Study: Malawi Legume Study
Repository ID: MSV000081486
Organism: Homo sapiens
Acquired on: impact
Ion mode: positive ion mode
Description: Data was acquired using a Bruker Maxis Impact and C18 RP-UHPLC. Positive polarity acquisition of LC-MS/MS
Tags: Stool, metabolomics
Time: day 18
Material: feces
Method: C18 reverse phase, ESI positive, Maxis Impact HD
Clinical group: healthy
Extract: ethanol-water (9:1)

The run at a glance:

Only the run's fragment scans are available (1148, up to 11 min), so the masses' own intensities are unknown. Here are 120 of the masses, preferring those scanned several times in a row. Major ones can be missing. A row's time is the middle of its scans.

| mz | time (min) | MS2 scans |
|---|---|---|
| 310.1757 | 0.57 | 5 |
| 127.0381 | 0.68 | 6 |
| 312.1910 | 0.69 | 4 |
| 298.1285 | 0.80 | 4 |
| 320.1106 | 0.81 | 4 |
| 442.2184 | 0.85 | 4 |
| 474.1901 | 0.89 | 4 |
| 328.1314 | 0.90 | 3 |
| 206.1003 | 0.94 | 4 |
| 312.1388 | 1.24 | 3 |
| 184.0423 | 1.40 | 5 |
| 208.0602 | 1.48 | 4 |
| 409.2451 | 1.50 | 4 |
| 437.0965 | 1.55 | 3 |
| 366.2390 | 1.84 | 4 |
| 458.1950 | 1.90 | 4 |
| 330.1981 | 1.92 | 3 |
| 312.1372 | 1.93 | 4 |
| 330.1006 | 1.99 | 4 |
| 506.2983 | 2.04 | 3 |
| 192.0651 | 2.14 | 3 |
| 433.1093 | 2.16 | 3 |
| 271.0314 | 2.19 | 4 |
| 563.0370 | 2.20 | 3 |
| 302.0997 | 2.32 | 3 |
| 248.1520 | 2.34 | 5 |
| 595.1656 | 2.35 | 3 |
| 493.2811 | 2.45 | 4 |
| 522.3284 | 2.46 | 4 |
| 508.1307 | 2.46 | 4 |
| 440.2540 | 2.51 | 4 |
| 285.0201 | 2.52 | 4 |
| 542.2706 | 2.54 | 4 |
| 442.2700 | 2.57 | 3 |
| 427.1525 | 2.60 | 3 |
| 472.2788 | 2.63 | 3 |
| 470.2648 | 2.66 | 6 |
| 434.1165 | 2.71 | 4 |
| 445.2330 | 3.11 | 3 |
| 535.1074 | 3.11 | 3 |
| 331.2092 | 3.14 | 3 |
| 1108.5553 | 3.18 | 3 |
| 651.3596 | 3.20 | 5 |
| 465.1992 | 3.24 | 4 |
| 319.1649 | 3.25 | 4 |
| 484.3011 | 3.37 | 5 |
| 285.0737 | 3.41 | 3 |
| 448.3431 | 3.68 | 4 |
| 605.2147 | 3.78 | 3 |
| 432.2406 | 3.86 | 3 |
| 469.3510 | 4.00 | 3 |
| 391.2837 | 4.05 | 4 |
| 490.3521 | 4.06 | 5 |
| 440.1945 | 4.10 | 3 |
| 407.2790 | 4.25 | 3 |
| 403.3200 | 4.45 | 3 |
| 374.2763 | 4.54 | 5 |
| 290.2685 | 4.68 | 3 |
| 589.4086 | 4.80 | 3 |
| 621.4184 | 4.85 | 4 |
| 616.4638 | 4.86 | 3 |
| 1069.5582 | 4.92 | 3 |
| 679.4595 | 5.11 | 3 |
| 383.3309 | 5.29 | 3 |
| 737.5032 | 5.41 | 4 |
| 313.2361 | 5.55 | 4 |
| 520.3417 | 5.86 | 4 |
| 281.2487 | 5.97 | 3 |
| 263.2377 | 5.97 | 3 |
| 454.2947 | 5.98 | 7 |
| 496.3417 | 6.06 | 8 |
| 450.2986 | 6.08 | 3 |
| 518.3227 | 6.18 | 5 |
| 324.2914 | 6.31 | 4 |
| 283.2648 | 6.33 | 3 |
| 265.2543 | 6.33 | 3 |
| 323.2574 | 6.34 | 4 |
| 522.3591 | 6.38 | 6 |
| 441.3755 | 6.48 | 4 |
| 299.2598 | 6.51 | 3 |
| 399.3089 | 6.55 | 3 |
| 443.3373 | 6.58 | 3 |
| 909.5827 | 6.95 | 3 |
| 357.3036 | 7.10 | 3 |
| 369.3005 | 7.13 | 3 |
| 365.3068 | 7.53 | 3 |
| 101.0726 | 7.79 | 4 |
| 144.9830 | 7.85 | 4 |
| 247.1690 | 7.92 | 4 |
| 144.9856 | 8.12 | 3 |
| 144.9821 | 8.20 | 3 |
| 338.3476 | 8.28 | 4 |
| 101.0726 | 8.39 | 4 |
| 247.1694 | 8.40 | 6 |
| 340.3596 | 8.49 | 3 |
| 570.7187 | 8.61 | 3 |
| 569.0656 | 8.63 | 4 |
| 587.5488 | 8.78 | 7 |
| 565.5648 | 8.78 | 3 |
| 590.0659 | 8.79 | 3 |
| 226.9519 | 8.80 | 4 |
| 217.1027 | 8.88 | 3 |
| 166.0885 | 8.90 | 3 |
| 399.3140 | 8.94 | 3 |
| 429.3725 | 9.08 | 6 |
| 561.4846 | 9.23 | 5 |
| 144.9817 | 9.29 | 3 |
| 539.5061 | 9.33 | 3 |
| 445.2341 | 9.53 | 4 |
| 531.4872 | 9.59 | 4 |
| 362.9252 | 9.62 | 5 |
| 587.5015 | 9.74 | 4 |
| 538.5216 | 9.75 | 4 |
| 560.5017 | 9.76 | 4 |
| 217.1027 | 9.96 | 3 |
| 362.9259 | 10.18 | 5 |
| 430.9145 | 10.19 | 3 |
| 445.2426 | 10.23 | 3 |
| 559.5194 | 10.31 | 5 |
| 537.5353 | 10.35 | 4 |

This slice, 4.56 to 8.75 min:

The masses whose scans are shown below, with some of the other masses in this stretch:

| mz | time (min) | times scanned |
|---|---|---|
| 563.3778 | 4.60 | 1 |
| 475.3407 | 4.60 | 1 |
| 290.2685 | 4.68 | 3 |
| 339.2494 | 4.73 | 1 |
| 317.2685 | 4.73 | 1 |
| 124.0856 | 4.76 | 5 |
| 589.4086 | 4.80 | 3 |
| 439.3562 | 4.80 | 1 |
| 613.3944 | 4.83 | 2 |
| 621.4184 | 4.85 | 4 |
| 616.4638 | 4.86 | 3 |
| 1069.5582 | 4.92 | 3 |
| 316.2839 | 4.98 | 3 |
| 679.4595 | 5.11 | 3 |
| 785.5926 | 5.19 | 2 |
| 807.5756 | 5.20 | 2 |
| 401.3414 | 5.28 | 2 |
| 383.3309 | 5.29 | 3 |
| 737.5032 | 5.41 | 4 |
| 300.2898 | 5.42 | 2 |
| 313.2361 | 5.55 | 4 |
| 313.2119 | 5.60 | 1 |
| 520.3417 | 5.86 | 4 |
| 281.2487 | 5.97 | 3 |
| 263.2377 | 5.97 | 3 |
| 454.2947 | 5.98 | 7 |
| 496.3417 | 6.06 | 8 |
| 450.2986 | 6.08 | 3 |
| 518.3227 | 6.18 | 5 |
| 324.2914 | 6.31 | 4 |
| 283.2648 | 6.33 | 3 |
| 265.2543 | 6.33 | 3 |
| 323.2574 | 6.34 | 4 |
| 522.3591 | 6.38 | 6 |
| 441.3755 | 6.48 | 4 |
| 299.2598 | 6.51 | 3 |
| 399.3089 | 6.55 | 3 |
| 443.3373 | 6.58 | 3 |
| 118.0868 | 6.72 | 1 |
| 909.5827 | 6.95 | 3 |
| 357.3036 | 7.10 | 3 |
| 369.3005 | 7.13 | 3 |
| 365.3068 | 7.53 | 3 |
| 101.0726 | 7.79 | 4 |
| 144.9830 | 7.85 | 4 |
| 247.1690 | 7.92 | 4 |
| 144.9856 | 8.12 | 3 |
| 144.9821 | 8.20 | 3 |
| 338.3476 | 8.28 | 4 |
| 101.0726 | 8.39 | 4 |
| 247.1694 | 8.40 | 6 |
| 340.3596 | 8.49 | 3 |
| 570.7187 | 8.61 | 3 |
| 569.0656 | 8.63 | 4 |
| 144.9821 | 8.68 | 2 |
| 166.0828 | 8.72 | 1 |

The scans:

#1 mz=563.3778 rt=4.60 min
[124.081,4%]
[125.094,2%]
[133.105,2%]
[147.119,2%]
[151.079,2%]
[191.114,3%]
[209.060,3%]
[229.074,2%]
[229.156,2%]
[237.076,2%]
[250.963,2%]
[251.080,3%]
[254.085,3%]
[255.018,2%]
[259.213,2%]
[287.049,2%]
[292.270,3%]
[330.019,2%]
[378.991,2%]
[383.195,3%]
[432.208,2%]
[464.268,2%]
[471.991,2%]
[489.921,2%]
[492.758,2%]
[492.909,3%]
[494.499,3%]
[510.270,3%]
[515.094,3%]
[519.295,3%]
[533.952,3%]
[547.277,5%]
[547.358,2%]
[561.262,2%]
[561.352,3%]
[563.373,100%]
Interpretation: Best ion formula, uncertain: C27H56NaO10+. This ion alone may not settle the call.

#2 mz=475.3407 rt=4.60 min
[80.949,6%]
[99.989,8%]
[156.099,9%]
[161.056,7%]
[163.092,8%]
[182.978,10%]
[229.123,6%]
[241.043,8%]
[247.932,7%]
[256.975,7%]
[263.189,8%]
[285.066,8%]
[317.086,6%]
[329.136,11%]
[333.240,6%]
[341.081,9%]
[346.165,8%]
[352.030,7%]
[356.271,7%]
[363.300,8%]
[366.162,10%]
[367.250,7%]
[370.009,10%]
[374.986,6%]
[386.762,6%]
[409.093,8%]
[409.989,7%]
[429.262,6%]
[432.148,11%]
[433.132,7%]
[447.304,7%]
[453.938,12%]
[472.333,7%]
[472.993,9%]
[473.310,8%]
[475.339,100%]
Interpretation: Best ion formula, uncertain: C29H47O5+. A better scan would help confirm this.

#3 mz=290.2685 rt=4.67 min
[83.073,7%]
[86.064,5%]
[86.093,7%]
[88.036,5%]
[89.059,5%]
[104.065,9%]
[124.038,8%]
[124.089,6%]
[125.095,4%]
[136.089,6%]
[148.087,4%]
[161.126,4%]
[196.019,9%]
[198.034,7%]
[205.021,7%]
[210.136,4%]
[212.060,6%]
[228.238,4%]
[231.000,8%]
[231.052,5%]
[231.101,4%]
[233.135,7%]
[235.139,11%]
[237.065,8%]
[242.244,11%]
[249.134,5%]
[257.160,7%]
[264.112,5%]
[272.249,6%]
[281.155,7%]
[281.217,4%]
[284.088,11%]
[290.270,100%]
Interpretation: Best ion formula, uncertain: C16H36NO3+. A better scan would help confirm this.

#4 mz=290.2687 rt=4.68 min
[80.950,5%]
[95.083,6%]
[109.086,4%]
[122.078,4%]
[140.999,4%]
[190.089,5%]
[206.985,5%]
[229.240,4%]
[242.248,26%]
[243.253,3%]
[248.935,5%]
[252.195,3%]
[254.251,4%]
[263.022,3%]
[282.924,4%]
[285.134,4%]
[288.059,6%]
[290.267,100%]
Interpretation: The ion is C16H36NO3+. A better scan would help confirm this.

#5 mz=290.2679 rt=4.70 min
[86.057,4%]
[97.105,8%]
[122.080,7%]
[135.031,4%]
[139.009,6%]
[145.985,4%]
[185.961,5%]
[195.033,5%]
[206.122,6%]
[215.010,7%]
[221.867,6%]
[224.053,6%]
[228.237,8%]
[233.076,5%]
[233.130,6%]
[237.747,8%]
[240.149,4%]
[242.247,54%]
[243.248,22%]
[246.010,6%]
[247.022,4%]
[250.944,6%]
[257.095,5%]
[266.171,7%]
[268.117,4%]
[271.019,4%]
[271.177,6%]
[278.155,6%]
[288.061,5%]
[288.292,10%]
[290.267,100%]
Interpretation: Best ion formula, uncertain: C16H36NO3+.

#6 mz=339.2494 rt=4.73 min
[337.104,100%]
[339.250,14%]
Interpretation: Best ion formula, uncertain: C18H36NaO4+. A better scan would help confirm this. Some main peaks are unassigned, so the spectrum may be mixed.

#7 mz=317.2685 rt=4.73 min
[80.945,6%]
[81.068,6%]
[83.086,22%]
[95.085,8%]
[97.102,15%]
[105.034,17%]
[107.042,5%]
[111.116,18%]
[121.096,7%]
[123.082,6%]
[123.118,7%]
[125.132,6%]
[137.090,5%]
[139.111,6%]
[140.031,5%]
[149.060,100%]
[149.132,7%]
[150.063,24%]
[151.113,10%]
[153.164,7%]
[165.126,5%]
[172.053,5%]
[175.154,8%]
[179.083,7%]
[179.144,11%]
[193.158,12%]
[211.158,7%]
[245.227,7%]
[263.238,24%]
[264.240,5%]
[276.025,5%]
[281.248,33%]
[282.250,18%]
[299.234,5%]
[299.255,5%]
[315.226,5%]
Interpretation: Fragment formulas: 281.248 C18H33O2+, 263.238 C18H31O+, 111.116 C8H15+, 83.086 C6H11+. Ion C18H37O4+, likely [M+H]+ of C18H36O4; structure open.

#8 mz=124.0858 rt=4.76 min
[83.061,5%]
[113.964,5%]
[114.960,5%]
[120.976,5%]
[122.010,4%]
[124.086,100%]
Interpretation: The ion is C6H10N3+. A better scan would help confirm this.

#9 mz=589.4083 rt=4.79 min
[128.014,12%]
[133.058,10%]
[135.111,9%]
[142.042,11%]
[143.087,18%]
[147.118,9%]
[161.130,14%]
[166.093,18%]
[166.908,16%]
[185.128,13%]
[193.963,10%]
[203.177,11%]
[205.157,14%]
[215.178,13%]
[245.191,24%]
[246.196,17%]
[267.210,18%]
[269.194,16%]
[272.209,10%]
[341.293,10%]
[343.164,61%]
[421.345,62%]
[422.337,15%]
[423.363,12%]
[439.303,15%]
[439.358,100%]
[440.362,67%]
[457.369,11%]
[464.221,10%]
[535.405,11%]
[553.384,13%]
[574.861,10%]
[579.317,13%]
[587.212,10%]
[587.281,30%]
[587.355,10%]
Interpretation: The ion is C35H57O7+.

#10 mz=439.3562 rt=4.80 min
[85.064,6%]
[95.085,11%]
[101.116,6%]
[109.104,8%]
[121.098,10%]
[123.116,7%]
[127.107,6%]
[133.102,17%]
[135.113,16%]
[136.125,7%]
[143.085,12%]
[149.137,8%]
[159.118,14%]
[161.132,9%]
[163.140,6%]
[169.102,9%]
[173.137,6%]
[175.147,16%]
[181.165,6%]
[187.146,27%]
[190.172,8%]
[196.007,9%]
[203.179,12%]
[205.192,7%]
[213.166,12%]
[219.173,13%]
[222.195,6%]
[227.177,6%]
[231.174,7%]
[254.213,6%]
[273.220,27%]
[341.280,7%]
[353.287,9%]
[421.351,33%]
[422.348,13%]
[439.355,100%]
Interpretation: The ion is C30H47O2+.

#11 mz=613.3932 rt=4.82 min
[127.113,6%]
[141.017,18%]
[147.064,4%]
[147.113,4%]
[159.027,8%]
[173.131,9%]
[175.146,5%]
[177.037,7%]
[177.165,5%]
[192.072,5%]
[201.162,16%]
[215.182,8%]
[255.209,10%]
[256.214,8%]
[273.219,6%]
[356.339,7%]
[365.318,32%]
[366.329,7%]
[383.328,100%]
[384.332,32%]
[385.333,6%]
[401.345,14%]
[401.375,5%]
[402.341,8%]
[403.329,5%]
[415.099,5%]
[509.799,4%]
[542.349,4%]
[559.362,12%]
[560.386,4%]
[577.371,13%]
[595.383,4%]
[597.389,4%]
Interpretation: The ion is C33H57O10+. A better scan would help confirm this. (p = 0.91).
Candidates for C33H56O10 [M+H]+, with the chance of each:
  0.19 cholestane-3,7,12,25-tetrol-3-glucuronide, CC(CCCC(C)(C)O)C1CCC2C3C(O)CC4CC(OC5OC(C(=O)O)C(O)C(O)C5O)CCC4(C)C3CC(O)C12C
  0.04 CC(C)CC(CC(C)C1CCC2C3C(O)CC4CC(O)CCC4(C)C3CC(O)C12C)OC1OC(C(=O)O)C(O)C(O)C1O
  0.77 something else

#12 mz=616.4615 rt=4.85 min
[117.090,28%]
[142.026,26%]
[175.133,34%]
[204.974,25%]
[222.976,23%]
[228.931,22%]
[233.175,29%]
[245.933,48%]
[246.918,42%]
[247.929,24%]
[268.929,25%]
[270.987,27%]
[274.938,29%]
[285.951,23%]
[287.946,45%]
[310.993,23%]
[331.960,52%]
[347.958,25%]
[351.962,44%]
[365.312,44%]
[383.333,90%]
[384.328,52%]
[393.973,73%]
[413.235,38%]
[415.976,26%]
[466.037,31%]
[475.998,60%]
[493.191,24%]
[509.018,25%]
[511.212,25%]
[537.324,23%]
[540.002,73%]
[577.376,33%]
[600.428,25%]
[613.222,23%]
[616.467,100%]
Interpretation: The ion is C30H66NO11+. A better scan would help confirm this. Some main peaks are unassigned, so the spectrum may be mixed.

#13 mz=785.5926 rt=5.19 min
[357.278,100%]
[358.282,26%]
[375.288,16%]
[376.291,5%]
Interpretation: Assigned ions: 375.288 C24H39O3+, 357.278 C24H37O2+. The ion is C48H81O8+. (p = 1.00) Likely class: Steroids and steroid derivatives.

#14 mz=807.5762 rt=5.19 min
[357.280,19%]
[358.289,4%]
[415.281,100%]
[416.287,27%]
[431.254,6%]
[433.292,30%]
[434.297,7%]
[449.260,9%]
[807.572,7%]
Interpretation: The ion is C48H80NaO8+. (p = 1.00)

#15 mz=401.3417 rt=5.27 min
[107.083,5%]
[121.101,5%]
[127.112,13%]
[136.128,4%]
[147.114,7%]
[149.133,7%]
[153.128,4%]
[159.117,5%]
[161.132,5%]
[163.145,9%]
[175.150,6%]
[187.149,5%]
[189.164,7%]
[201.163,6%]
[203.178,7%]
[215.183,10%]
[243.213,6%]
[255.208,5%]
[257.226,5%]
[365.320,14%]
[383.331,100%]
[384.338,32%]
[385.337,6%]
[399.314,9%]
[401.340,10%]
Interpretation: The ion is C27H45O2+. (p = 0.99)

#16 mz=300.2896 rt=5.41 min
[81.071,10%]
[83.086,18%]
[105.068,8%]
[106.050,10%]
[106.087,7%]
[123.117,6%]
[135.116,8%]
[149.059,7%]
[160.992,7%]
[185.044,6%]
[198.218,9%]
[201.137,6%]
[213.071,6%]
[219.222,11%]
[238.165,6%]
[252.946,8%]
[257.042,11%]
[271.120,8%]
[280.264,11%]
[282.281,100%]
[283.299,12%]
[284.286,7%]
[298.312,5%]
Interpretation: The ion is C18H38NO2+. (p = 0.99)

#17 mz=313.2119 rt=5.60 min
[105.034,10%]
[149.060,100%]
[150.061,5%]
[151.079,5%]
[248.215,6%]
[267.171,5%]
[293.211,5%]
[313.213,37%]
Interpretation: Assigned product ions: 267.171 C14H23N2O3+, 149.060 C9H9O2+, 105.034 C7H5O+. Best ion formula, uncertain: C16H29N2O4+. (p = 0.55)

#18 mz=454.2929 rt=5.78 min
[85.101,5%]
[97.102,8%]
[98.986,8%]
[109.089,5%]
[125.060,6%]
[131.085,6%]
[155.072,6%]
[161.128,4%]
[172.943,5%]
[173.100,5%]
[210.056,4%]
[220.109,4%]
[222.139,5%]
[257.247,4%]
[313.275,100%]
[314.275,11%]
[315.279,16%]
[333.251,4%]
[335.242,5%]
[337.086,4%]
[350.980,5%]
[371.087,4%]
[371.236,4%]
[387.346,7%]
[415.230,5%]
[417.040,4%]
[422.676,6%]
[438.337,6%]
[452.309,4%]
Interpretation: Fragments are those of a lysophosphatidylethanolamine. Mass fits LPE 16:0, C21H44NO7P, as [M+H]+.

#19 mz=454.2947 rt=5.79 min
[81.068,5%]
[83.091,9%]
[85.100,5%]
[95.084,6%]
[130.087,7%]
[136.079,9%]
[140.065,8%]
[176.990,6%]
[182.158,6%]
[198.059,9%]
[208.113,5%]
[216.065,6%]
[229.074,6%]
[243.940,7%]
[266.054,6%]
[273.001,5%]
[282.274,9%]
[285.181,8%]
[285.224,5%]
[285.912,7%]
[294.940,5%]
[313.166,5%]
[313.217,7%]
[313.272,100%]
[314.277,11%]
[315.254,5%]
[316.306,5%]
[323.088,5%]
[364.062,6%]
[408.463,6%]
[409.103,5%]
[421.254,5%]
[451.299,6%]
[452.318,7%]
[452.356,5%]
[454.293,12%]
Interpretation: lysophosphatidylethanolamine; LPE 16:0; C21H44NO7P; [M+H]+.

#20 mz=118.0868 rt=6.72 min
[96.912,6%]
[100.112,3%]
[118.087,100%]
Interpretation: Best ion formula, uncertain: C5H12NO2+. A better scan would help confirm this.

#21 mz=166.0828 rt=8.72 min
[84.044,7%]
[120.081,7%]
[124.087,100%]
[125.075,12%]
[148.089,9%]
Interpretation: Low-mass fragments fit 84.044 C4H6NO+.

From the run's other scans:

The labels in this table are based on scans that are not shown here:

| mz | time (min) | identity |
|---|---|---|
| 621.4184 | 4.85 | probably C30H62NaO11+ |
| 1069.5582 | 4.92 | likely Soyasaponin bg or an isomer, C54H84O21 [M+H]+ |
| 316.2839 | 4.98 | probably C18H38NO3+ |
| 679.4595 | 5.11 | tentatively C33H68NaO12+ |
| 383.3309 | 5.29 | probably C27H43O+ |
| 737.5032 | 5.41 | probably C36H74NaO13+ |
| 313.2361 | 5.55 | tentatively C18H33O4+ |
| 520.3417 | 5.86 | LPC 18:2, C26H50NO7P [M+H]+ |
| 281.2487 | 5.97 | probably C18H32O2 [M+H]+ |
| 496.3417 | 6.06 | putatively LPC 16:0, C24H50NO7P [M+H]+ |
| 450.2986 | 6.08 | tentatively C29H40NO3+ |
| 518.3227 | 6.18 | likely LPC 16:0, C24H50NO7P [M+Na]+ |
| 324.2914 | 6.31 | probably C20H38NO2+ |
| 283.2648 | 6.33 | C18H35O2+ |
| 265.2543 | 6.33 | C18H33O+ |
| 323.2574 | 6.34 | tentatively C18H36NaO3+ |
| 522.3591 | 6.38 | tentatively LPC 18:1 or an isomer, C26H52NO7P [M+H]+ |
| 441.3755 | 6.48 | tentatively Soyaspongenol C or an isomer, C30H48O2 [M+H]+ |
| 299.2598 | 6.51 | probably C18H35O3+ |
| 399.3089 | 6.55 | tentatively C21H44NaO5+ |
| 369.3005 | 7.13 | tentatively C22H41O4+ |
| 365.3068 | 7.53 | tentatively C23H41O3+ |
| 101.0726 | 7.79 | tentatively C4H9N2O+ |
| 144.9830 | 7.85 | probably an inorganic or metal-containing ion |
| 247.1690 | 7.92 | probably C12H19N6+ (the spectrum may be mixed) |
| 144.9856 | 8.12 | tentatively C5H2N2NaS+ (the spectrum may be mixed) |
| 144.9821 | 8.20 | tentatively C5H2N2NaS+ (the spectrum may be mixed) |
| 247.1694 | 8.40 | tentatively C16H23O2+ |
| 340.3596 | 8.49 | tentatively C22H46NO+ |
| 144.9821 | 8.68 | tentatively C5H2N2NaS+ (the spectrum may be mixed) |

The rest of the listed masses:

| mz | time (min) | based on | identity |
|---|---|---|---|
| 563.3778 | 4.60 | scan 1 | tentatively C27H56NaO10+ |
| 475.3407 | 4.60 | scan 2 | tentatively C29H47O5+ |
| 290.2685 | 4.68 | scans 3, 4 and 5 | tentatively C16H36NO3+ |
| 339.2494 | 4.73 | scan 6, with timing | probably [M+Na]+ of the molecule that gives 317.2685 (C18H36O4) |
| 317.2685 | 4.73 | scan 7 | probably C18H36O4 [M+H]+ |
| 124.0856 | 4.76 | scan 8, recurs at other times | probably C6H10N3+ (perhaps background, or a peak's tail) |
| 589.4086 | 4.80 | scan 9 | probably C35H57O7+ |
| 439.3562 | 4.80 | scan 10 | probably C30H47O2+ |
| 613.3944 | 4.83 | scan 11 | probably C33H57O10+ |
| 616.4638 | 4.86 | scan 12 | probably C30H66NO11+ (the spectrum may be mixed) |
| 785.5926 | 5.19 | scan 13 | C48H81O8+ |
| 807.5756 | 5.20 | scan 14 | C48H80NaO8+ |
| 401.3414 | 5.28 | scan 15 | C27H45O2+ |
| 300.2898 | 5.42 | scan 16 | C18H38NO2+ |
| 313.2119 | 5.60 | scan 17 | tentatively C16H29N2O4+ |
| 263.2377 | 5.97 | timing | probably [M+H-H2O]+ of the molecule that gives 281.2487 (C18H32O2) |
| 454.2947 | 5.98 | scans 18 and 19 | LPE 16:0, C21H44NO7P [M+H]+ |
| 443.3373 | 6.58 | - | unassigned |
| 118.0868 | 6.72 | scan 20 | tentatively C5H12NO2+ |
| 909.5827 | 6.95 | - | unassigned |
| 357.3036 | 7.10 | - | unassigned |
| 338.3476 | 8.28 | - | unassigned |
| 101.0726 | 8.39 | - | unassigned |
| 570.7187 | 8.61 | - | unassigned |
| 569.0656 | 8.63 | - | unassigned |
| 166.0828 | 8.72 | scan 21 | unassigned |

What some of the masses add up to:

- At 4.73 min, 2 masses probably come from one molecule, C18H36O4: 317.2685 [M+H]+ and 339.2494 [M+Na]+.
- At 5.97 min, 2 masses probably come from one molecule, C18H32O2: 281.2487 [M+H]+ and 263.2377 [M+H-H2O]+.